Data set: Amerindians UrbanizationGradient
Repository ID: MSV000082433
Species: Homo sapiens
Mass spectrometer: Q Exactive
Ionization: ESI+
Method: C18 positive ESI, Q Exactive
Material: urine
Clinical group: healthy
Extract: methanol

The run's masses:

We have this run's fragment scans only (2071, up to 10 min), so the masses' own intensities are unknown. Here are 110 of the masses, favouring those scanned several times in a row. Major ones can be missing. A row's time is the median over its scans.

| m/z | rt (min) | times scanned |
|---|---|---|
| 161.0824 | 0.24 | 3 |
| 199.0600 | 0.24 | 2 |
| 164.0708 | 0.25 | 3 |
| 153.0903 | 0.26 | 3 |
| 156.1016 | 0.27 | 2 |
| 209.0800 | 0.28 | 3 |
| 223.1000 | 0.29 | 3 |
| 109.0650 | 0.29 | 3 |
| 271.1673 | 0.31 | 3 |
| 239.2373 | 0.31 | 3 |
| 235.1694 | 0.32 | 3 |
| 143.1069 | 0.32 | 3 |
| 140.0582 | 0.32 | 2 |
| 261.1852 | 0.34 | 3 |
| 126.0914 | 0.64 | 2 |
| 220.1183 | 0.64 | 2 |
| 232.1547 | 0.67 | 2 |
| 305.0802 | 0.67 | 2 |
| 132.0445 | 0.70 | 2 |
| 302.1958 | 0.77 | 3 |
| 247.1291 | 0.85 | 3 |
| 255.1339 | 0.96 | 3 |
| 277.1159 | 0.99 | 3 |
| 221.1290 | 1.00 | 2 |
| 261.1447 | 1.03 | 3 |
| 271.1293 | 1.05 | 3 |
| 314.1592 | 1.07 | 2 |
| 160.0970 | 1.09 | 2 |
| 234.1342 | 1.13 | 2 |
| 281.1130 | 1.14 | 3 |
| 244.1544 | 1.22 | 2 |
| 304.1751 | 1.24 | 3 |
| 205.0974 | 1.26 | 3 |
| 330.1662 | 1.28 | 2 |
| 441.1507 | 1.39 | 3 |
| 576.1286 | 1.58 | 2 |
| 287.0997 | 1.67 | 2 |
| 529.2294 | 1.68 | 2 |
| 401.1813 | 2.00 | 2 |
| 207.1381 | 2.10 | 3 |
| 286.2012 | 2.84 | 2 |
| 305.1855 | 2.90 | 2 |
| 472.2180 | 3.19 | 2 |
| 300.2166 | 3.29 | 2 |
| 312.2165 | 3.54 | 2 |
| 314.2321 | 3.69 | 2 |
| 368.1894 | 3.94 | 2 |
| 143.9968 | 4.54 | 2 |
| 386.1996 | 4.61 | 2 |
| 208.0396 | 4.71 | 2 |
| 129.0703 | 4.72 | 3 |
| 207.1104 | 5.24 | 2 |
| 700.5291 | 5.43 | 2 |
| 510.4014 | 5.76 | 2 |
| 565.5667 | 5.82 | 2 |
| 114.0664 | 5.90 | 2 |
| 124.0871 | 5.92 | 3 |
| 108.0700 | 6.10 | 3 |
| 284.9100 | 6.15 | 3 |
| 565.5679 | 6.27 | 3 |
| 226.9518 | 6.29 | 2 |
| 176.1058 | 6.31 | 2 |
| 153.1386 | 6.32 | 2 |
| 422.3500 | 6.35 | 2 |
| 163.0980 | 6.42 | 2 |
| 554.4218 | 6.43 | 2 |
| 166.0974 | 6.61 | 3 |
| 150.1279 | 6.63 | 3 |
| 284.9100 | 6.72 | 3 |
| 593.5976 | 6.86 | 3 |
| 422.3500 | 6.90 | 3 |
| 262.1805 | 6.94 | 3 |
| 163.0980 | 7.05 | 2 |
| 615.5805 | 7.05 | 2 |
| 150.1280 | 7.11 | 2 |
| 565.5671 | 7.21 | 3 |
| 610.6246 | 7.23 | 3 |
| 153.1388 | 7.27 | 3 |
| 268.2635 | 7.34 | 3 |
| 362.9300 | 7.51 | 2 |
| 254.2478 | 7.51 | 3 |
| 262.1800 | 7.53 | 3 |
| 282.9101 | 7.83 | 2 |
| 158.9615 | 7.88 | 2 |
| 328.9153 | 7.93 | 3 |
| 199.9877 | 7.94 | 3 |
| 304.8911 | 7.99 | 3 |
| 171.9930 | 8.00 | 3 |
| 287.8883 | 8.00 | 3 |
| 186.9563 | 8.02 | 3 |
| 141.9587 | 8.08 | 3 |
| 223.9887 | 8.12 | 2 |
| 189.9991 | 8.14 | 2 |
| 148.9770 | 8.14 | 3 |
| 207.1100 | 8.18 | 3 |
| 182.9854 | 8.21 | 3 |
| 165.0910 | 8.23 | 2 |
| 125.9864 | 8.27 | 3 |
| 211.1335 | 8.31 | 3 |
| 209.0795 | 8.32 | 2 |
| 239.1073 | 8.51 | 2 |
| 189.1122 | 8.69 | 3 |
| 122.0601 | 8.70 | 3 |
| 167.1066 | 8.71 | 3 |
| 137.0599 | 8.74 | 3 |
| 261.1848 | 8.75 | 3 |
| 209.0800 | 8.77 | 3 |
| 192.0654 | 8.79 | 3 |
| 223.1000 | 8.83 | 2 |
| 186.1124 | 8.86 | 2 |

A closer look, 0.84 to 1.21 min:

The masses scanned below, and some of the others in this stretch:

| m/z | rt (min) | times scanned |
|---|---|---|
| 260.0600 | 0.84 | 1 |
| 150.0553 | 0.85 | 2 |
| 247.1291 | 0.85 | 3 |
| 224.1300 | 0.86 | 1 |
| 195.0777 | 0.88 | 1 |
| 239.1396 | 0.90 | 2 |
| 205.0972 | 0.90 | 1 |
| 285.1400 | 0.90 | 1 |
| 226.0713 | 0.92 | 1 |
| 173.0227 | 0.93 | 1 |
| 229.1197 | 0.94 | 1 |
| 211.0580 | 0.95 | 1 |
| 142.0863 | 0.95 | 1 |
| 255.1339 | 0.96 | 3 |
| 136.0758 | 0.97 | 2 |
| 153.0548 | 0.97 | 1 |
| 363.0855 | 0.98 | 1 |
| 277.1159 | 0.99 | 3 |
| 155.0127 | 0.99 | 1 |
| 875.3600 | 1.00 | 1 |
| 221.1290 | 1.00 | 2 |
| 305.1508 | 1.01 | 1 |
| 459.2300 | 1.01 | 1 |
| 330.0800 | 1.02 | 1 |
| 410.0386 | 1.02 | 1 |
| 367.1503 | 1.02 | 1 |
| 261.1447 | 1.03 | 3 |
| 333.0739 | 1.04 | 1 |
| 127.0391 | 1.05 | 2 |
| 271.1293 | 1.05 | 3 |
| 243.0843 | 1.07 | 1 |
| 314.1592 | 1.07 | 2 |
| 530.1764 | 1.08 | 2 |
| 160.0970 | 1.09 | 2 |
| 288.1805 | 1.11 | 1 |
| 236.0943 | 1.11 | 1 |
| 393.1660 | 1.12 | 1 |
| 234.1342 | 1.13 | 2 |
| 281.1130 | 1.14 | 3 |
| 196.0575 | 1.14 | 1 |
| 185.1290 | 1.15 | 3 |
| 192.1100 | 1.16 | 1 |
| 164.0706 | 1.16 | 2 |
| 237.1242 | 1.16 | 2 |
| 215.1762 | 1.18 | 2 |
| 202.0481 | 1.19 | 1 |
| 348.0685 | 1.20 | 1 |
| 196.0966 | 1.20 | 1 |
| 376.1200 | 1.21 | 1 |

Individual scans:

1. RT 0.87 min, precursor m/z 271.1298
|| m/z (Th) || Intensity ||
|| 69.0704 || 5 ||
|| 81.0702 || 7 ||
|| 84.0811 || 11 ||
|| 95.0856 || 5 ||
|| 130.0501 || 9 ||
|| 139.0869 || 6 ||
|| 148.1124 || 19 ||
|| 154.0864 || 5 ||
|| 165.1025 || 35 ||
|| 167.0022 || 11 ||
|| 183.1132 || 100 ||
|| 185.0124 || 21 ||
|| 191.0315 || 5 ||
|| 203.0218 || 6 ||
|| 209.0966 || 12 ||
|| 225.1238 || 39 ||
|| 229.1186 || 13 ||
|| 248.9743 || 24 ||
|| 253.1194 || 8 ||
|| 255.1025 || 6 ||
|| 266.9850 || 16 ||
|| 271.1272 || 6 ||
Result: Ion C12H19N2O5+, likely [M+H]+ of C12H18N2O5; structure open.
Peaks:
- 271.1272 C12H19N2O5+ (precursor)
- 253.1194 C12H17N2O4+ (H2O lost)
- 229.1186 C10H17N2O4+ (C2H2O lost)
- 225.1238 C11H17N2O3+ (CH2O2 lost)
- 183.1132 C9H15N2O2+ (C3H4O3 lost)
- 165.1025 C9H13N2O+
- 154.0864 C8H12NO2+
- 148.1124 C10H14N+
- 139.0869 C7H11N2O+
- 130.0501 C5H8NO3+
- 95.0856 C7H11+
- 84.0811 C5H10N+
- 81.0702 C6H9+
- 69.0704 C5H9+
Possible structures for C12H18N2O5 [M+H]+ (probability):
- 0.10 CC(=O)NC(CCCCN1C(=O)CCC1=O)C(=O)O (in silico)
- 0.90 something else

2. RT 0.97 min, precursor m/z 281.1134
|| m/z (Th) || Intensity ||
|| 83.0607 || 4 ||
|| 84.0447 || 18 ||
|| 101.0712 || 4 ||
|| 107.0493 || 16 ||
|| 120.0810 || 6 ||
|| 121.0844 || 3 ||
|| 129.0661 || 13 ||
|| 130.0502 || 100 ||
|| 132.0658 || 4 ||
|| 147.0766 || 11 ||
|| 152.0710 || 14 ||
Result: Level 3: related to FA 9:4 amide of glutamine, with +O -CH2 (+1.9793 Da). Formula C13H16N2O5, [M+H]+. The scaffold is a hypothesis.
Peaks:
- 152.0710 C8H10NO2+
- 147.0766 C5H11N2O3+
- 130.0502 C5H8NO3+
- 129.0661 C5H9N2O2+
- 120.0810 C8H10N+
- 107.0493 C7H7O+
- 101.0712 C4H9N2O+
- 84.0447 C4H6NO+
- 83.0607 C4H7N2+

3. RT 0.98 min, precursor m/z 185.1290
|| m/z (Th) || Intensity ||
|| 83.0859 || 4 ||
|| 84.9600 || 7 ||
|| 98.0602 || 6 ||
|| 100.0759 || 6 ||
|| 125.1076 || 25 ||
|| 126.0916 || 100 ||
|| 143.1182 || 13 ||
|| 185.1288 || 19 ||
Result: Ion C9H17N2O2+, likely [M+H]+ of C9H16N2O2; structure open.
Peaks:
- 185.1288 C9H17N2O2+ (precursor)
- 143.1182 C7H15N2O+ (C2H2O lost)
- 126.0916 C7H12NO+ (C2H5NO lost)
- 125.1076 C7H13N2+ (C2H4O2 lost)
- 100.0759 C5H10NO+ (C4H7NO lost)
- 98.0602 C5H8NO+ (C4H9NO lost)
Possible structures for C9H16N2O2 [M+H]+ (probability):
- 0.26 N-[3-(2-oxopyrrolidin-1-yl)propyl]acetamide, CC(=O)NCCCN1CCCC1=O
- 0.74 something else

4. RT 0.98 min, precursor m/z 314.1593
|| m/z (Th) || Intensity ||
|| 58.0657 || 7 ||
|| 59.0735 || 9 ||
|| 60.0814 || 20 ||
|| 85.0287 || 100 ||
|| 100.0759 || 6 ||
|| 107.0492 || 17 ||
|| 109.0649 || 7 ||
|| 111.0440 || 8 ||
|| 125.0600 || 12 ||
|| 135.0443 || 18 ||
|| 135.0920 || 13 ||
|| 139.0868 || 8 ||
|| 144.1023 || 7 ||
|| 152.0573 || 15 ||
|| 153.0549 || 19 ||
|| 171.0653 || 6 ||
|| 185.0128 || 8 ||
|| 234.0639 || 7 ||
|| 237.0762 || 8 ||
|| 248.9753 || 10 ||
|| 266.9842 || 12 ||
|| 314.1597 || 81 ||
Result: A weak lead: CAR 8:3;O2, C15H23NO6, [M+H]+.
Peaks:
- 314.1597 C15H24NO6+ (precursor)
- 237.0762 C12H13O5+
- 171.0653 C8H11O4+
- 153.0549 C8H9O3+
- 144.1023 C7H14NO2+
- 135.0443 C8H7O2+
- 125.0600 C7H9O2+
- 111.0440 C6H7O2+
- 109.0649 C7H9O+
- 107.0492 C7H7O+
- 100.0759 C5H10NO+
- 85.0287 C4H5O2+
- 60.0814 C3H10N+
- 58.0657 C3H8N+

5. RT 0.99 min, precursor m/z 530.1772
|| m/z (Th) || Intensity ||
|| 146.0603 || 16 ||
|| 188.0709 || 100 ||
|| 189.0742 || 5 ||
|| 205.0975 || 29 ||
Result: Candidate ion formulas, none certain: C25H28N3O10+ 0.09. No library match.

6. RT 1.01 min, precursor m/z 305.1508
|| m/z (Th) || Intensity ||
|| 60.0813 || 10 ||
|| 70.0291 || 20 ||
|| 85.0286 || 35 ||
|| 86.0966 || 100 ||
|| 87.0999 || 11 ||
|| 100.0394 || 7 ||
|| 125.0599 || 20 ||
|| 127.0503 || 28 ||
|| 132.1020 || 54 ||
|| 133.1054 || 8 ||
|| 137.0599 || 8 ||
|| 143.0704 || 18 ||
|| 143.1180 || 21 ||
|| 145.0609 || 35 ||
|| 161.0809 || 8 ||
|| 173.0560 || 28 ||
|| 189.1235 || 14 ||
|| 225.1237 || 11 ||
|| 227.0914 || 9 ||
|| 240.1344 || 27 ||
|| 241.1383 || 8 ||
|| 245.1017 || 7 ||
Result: Low-mass fragments fit 173.0560 C6H9N2O4+, 145.0609 C5H9N2O3+, 143.1180 C7H15N2O+, 127.0503 C5H7N2O2+, 125.0599 C7H9O2+, 100.0394 C4H6NO2+, 86.0966 C5H12N+, 85.0286 C4H5O2+, 70.0291 C3H4NO+, 60.0813 C3H10N+. Candidate ion formulas, none certain: C16H21N2O4+ 0.11. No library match.

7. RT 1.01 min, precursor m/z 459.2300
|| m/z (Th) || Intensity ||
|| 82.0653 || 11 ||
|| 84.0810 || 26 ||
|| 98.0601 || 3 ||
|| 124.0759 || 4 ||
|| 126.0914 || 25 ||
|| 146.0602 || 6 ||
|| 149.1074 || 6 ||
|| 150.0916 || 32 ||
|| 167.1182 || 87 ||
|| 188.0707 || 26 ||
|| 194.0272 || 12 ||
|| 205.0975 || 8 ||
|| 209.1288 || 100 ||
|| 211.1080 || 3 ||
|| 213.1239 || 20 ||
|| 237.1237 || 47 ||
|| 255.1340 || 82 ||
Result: Low-mass fragments fit 167.1182 C9H15N2O+, 150.0916 C9H12NO+, 149.1074 C9H13N2+, 84.0810 C5H10N+, 82.0653 C5H8N+. Formula: undetermined. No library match.

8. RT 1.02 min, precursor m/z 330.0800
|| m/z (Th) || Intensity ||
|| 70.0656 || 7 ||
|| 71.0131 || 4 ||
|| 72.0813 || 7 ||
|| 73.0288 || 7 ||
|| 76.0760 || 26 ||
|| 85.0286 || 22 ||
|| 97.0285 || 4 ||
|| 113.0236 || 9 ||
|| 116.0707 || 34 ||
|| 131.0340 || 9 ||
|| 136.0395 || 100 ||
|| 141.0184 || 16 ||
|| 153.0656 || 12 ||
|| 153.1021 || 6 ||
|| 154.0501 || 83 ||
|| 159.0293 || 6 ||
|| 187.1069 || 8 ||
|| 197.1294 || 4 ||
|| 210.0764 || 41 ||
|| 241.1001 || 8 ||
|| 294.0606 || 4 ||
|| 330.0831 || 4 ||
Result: Ion C13H16NO9+, likely [M+H]+ of C13H15NO9; structure open. Likely class: Organooxygen compounds.
Peaks:
- 330.0831 C13H16NO9+ (precursor)
- 210.0764 C10H12NO4+
- 159.0293 C6H7O5+
- 154.0501 C7H8NO3+
- 141.0184 C6H5O4+
- 136.0395 C7H6NO2+
- 131.0340 C5H7O4+
- 116.0707 C5H10NO2+
- 113.0236 C5H5O3+
- 97.0285 C5H5O2+
- 85.0286 C4H5O2+
- 76.0760 C3H10NO+
- 73.0288 C3H5O2+
- 72.0813 C4H10N+
- 71.0131 C3H3O2+
- 70.0656 C4H8N+

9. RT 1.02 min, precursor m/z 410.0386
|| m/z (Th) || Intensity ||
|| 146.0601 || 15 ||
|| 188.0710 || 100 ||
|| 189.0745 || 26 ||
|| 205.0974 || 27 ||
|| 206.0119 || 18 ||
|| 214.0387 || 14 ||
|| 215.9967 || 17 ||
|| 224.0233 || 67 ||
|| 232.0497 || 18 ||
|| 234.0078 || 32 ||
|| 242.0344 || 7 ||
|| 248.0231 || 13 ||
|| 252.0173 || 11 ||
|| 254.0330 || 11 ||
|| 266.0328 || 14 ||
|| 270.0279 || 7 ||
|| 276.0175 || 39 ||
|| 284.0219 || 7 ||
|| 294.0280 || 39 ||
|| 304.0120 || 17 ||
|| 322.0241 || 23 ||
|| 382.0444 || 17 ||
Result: Losses from the precursor: CO to 382.0444, C6H8O6 to 234.0078. Formula: undetermined. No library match.

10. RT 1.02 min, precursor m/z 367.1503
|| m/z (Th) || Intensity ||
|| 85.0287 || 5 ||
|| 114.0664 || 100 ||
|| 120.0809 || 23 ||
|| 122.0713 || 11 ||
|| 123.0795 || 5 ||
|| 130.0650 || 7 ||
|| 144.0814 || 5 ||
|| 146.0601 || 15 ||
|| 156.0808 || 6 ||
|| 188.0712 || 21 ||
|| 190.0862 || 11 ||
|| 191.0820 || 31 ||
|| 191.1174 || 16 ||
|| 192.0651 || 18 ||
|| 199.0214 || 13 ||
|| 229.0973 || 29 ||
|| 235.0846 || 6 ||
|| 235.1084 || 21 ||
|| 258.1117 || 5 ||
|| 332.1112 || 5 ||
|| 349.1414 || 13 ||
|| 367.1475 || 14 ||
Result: Ion C17H23N2O7+, likely [M+H]+ of C17H22N2O7; structure open.
Peaks:
- 367.1475 C17H23N2O7+ (precursor)
- 349.1414 C17H21N2O6+ (H2O lost)
- 258.1117 C15H16NO3+
- 235.1084 C12H15N2O3+
- 229.0973 C13H13N2O2+
- 192.0651 C10H10NO3+
- 191.1174 C11H15N2O+
- 191.0820 C10H11N2O2+
- 190.0862 C11H12NO2+
- 188.0712 C11H10NO2+
- 156.0808 C11H10N+
- 146.0601 C9H8NO+
- 144.0814 C10H10N+
- 130.0650 C9H8N+
- 120.0809 C8H10N+
- 85.0287 C4H5O2+

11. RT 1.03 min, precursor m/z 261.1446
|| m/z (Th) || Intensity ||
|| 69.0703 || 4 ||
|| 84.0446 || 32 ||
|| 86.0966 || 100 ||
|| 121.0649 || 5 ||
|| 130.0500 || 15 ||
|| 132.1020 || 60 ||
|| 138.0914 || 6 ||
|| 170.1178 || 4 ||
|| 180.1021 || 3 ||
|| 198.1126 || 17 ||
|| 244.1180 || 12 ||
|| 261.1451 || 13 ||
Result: C11H20N2O5, seen as [M+H]+. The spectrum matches gamma-Glutamylleucine, N(=C(O)CCC(N)C(=O)O)C(CC(C)C)C(=O)O (MSI level 2). No standard was run, so an isomer is possible.
Peaks:
- 261.1451 C11H21N2O5+ (precursor)
- 244.1180 C11H18NO5+ (NH3 lost)
- 198.1126 C10H16NO3+ (CH5NO2 lost)
- 170.1178 C9H16NO2+ (C2H5NO3 lost)
- 132.1020 C6H14NO2+
- 130.0500 C5H8NO3+
- 86.0966 C5H12N+
- 84.0446 C4H6NO+

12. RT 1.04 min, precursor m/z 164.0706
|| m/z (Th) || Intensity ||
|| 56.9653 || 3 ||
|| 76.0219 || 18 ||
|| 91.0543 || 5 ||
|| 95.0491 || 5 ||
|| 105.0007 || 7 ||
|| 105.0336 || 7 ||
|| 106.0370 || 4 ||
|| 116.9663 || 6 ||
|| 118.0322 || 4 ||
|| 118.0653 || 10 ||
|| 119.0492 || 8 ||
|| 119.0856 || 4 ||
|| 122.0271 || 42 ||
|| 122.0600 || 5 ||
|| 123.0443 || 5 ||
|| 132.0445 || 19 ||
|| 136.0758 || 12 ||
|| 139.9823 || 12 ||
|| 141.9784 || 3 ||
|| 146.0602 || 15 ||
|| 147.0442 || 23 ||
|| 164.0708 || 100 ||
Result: Ion formula C9H10NO2+; adduct and structure open.
Peaks:
- 164.0708 C9H10NO2+ (precursor)
- 147.0442 C9H7O2+ (NH3 lost)
- 146.0602 C9H8NO+ (H2O lost)
- 136.0758 C8H10NO+ (CO lost)
- 132.0445 C8H6NO+ (CH4O lost)
- 123.0443 C7H7O2+ (C2H3N lost)
- 122.0600 C7H8NO+ (C2H2O lost)
- 119.0492 C8H7O+ (CH3NO lost)
- 118.0653 C8H8N+ (CH2O2 lost)
- 105.0336 C7H5O+ (C2H5NO lost)
- 95.0491 C6H7O+ (C3H3NO lost)
- 91.0543 C7H7+ (C2H3NO2 lost)

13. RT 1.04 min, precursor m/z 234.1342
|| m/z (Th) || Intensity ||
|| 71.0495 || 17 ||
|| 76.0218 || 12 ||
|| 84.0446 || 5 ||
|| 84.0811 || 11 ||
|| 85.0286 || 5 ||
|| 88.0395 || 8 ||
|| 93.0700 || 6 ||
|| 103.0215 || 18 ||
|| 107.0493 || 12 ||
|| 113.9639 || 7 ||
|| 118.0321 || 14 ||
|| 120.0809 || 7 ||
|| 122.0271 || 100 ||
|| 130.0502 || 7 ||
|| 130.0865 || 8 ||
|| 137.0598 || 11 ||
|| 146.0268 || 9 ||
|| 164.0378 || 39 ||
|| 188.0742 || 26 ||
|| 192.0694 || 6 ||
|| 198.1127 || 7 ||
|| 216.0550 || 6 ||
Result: Best ion formula, uncertain: C10H20NO5+. A better scan would help confirm this. Much of the strong signal is not assigned to this ion.

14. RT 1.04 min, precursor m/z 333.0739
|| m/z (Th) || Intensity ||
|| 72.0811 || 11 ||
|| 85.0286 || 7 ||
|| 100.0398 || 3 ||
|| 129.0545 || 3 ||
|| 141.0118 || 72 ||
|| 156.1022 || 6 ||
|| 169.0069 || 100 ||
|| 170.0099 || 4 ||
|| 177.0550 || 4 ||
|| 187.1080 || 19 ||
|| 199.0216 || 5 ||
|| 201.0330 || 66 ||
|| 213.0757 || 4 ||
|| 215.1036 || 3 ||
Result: [M+H]+ of C12H16N2O7S, probably COC(=O)Cc1cn(C2OC(CO)C(O)C2O)c(=S)[nH]c1=O.
Peaks:
- 213.0757 C10H13O5+
- 201.0330 C7H9N2O3S+ (piece *n1cc(CC(=O)OC)c(=O)[nH]c1=S)
- 187.1080 C8H15N2O3+
- 169.0069 C6H5N2O2S+
- 156.1022 C8H14NO2+
- 141.0118 C5H5N2OS+
- 85.0286 C4H5O2+
- 72.0811 C4H10N+
Possible structures (probability):
- 0.74 COC(=O)Cc1cn(C2OC(CO)C(O)C2O)c(=S)[nH]c1=O as [M+H]+
- 0.04 COC(=O)CSc1[nH]c(=O)cc[n+]1C1OC(CO)C(O)C1O as [M+H]+
- 0.22 something else

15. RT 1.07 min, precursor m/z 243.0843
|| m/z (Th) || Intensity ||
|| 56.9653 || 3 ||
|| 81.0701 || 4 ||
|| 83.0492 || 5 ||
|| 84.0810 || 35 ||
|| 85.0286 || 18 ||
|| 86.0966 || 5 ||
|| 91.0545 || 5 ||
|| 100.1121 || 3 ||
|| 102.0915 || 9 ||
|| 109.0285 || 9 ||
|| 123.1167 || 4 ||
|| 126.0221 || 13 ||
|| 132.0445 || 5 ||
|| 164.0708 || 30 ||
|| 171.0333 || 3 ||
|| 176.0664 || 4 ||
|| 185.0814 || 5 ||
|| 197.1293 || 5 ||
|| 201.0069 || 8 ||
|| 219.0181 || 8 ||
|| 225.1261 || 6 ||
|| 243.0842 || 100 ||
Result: Low-mass fragments fit 91.0545 C7H7+, 85.0286 C4H5O2+, 84.0810 C5H10N+, 83.0492 C5H7O+, 81.0701 C6H9+. Formula: undetermined. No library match.

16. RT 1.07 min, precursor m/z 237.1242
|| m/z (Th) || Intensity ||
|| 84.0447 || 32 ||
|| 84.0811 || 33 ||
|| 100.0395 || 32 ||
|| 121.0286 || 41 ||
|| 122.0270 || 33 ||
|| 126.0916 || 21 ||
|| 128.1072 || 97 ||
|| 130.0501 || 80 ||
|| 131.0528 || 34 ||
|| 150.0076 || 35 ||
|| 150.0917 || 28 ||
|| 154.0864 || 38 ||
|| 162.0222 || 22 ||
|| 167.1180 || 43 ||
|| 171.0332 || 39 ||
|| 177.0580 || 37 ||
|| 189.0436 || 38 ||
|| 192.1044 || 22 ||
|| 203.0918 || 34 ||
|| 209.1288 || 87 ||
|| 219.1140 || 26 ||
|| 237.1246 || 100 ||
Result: Ion formula C12H17N2O3+; adduct and structure open. A better scan would help confirm this.
Peaks:
- 237.1246 C12H17N2O3+ (precursor)
- 219.1140 C12H15N2O2+ (H2O lost)
- 209.1288 C11H17N2O2+ (CO lost)
- 167.1180 C9H15N2O+ (C3H2O2 lost)
- 154.0864 C8H12NO2+ (C4H5NO lost)
- 150.0917 C9H12NO+ (C3H5NO2 lost)
- 130.0501 C5H8NO3+
- 128.1072 C7H14NO+
- 126.0916 C7H12NO+
- 121.0286 C7H5O2+
- 100.0395 C4H6NO2+
- 84.0811 C5H10N+
- 84.0447 C4H6NO+

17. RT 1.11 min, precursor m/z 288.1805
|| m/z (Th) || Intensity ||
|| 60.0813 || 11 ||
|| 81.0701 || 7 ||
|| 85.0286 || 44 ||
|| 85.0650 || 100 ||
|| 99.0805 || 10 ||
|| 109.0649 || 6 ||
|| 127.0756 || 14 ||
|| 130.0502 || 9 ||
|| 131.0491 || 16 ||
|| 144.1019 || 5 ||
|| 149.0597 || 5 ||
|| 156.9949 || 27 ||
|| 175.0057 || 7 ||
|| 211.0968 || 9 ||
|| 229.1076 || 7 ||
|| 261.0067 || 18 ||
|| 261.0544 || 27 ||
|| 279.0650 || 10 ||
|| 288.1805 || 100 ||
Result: Fragments are those of a acylcarnitine. Mass fits CAR 7:1;O, C14H25NO5, as [M+H]+. Only the carbons, unsaturation and extra oxygens of the chain are known.
Peaks:
- 288.1805 C14H26NO5+ (precursor)
- 229.1076 C11H17O5+ (C3H9N lost)
- 211.0968 C11H15O4+
- 149.0597 C9H9O2+
- 144.1019 C7H14NO2+
- 131.0491 C9H7O+
- 130.0502 C5H8NO3+
- 127.0756 C7H11O2+
- 109.0649 C7H9O+
- 99.0805 C6H11O+
- 85.0650 C5H9O+
- 85.0286 C4H5O2+
- 81.0701 C6H9+
- 60.0813 C3H10N+

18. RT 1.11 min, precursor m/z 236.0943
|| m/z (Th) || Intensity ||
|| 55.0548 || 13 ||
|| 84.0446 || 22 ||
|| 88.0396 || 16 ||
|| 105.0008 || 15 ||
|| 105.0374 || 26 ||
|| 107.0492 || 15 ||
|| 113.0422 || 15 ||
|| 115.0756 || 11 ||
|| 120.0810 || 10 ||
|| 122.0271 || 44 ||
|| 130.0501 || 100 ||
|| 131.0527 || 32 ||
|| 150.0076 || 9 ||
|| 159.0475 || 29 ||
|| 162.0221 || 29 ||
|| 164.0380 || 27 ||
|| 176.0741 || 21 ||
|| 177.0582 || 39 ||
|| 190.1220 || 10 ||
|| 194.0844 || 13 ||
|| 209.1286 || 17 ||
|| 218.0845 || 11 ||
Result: Ion C9H18NO4S+, likely [M+H]+ of C9H17NO4S; structure open.
Peaks:
- 218.0845 C9H16NO3S+ (H2O lost)
- 194.0844 C7H16NO3S+ (C2H2O lost)
- 177.0582 C7H13O3S+ (C2H5NO lost)
- 176.0741 C7H14NO2S+ (C2H4O2 lost)
- 164.0380 C5H10NO3S+ (C4H8O lost)
- 162.0221 C5H8NO3S+ (C4H10O lost)
- 159.0475 C7H11O2S+ (C2H7NO2 lost)
- 130.0501 C5H8NO3+
- 122.0271 C3H8NO2S+
- 120.0810 C8H10N+
- 115.0756 C6H11O2+
- 113.0422 C6H9S+
- 107.0492 C7H7O+
- 105.0374 C4H9OS+
- 105.0008 C3H5O2S+
- 88.0396 C3H6NO2+
- 84.0446 C4H6NO+
- 55.0548 C4H7+
Possible structures for C9H17NO4S [M+H]+ (probability):
- 0.12 2-acetamido-3-(4-hydroxybutan-2-ylsulfanyl)propanoic acid, CC(=O)NC(CSC(C)CCO)C(=O)O
- 0.05 CC(=O)NC(CSCC(C)CO)C(=O)O
- 0.83 something else

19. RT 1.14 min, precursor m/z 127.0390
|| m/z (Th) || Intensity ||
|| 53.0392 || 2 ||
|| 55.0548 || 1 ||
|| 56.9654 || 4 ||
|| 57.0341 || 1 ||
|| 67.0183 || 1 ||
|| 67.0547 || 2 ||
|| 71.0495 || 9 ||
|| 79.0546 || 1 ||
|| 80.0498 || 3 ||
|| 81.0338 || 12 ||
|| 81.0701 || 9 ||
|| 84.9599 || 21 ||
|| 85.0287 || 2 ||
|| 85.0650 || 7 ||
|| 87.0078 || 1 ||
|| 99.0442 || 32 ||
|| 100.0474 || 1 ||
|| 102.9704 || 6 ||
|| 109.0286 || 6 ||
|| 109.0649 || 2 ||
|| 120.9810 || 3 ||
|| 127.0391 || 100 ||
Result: Ion formula C6H7O3+; adduct and structure open.
Peaks:
- 127.0391 C6H7O3+ (precursor)
- 109.0286 C6H5O2+ (H2O lost)
- 99.0442 C5H7O2+ (CO lost)
- 87.0078 C3H3O3+ (C3H4 lost)
- 85.0287 C4H5O2+ (C2H2O lost)
- 81.0338 C5H5O+ (CH2O2 lost)
- 71.0495 C4H7O+ (C2O2 lost)
- 67.0183 C4H3O+ (C2H4O2 lost)
- 53.0392 C4H5+ (C2H2O3 lost)

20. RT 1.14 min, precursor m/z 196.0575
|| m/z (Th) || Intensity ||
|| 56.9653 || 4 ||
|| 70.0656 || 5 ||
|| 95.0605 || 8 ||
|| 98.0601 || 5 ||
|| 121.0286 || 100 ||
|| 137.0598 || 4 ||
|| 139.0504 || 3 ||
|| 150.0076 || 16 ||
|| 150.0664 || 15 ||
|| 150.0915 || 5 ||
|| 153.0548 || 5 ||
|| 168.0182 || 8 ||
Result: Formula: undetermined. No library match.

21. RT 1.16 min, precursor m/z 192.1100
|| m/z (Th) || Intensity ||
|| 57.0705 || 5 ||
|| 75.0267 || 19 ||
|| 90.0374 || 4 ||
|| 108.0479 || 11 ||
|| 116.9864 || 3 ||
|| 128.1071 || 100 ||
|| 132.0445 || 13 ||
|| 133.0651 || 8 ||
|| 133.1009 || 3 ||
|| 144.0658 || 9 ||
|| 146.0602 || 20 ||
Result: Low-mass fragments fit 128.1071 C7H14NO+, 57.0705 C4H9+. Formula: undetermined. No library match.

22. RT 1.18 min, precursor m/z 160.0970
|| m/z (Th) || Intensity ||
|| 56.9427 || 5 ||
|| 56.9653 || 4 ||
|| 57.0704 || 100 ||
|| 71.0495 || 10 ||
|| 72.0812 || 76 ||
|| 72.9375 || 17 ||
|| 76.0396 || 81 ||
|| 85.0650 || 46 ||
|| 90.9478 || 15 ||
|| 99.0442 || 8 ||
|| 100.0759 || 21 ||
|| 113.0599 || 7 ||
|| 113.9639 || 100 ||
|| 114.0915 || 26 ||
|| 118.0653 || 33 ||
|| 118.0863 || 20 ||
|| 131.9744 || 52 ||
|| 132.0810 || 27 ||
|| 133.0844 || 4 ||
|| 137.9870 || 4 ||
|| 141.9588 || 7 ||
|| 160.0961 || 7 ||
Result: Ion C7H14NO3+, likely [M+H]+ of C7H13NO3; structure open.
Peaks:
- 160.0961 C7H14NO3+ (precursor)
- 118.0863 C5H12NO2+ (C2H2O lost)
- 114.0915 C6H12NO+ (CH2O2 lost)
- 113.0599 C6H9O2+ (CH5NO lost)
- 100.0759 C5H10NO+ (C2H4O2 lost)
- 99.0442 C5H7O2+ (C2H7NO lost)
- 85.0650 C5H9O+ (C2H5NO2 lost)
- 76.0396 C2H6NO2+ (C5H8O lost)
- 72.0812 C4H10N+ (C3H4O3 lost)
- 71.0495 C4H7O+ (C3H7NO2 lost)
- 57.0704 C4H9+
Possible structures for C7H13NO3 [M+H]+ (probability):
- 0.29 Gly-C5:0, CCCCC(=O)NCC(=O)O
- 0.15 Isovalerylglycine, CC(C)CC(=O)NCC(=O)O
- 0.05 2-methylbutyrylglycine, CCC(C)C(=O)NCC(=O)O
- 0.51 something else

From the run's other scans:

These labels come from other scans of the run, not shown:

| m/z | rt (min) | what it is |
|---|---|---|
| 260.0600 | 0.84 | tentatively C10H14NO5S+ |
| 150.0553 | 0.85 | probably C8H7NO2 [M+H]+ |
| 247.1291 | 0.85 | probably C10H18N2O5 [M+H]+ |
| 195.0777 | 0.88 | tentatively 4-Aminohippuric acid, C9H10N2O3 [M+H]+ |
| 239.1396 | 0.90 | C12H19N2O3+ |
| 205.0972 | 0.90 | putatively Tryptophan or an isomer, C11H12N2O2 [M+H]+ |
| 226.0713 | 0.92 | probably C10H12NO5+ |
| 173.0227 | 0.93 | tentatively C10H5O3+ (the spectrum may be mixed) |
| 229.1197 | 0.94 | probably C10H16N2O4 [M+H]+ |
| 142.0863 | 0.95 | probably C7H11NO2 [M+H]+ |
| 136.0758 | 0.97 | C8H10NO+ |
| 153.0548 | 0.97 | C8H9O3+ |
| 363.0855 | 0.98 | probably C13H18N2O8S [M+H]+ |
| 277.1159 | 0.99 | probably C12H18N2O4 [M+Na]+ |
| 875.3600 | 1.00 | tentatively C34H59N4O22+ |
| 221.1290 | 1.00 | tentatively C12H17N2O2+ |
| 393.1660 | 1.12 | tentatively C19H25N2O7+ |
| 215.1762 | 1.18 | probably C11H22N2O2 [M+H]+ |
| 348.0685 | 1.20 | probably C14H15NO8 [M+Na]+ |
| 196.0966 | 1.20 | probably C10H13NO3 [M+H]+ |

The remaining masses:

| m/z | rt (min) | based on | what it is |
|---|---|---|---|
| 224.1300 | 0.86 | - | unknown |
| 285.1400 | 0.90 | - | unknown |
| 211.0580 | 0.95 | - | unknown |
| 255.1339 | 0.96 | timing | probably [M+H]+ of the molecule that gives 277.1159 (C12H18N2O4) |
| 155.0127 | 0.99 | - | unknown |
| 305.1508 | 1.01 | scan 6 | unknown |
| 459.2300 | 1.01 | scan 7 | unknown |
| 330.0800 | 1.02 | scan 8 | probably C13H15NO9 [M+H]+ |
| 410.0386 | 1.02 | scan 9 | unknown |
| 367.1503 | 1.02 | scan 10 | probably C17H22N2O7 [M+H]+ |
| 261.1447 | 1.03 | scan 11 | putatively gamma-Glutamylleucine or an isomer, C11H20N2O5 [M+H]+ |
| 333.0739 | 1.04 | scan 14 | likely COC(=O)Cc1cn(C2OC(CO)C(O)C2O)c(=S)[nH]c1=O, C12H16N2O7S [M+H]+ |
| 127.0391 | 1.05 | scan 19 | C6H7O3+ |
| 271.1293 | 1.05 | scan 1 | probably C12H18N2O5 [M+H]+ |
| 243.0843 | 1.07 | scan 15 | unknown |
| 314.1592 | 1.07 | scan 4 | tentatively CAR 8:3;O2, C15H23NO6 [M+H]+ |
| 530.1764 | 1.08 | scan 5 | unknown |
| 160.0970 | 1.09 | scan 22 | probably C7H13NO3 [M+H]+ |
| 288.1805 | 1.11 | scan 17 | CAR 7:1;O, C14H25NO5 [M+H]+ |
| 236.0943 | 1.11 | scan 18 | probably C9H17NO4S [M+H]+ |
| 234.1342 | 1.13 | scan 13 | tentatively C10H20NO5+ (the spectrum may be mixed) |
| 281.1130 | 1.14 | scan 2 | probably C13H16N2O5 [M+H]+ |
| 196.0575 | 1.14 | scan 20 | unknown |
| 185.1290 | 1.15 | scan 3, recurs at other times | probably C9H16N2O2 [M+H]+ (perhaps background, or a peak's tail) |
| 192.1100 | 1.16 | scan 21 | unknown |
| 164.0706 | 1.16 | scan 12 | C9H10NO2+ |
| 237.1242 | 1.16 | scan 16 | probably C12H17N2O3+ |
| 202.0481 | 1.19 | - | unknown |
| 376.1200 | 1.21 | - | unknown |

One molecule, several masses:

- At 0.99 min, 2 masses probably come from one molecule, C12H18N2O4: 277.1159 [M+Na]+ and 255.1339 [M+H]+.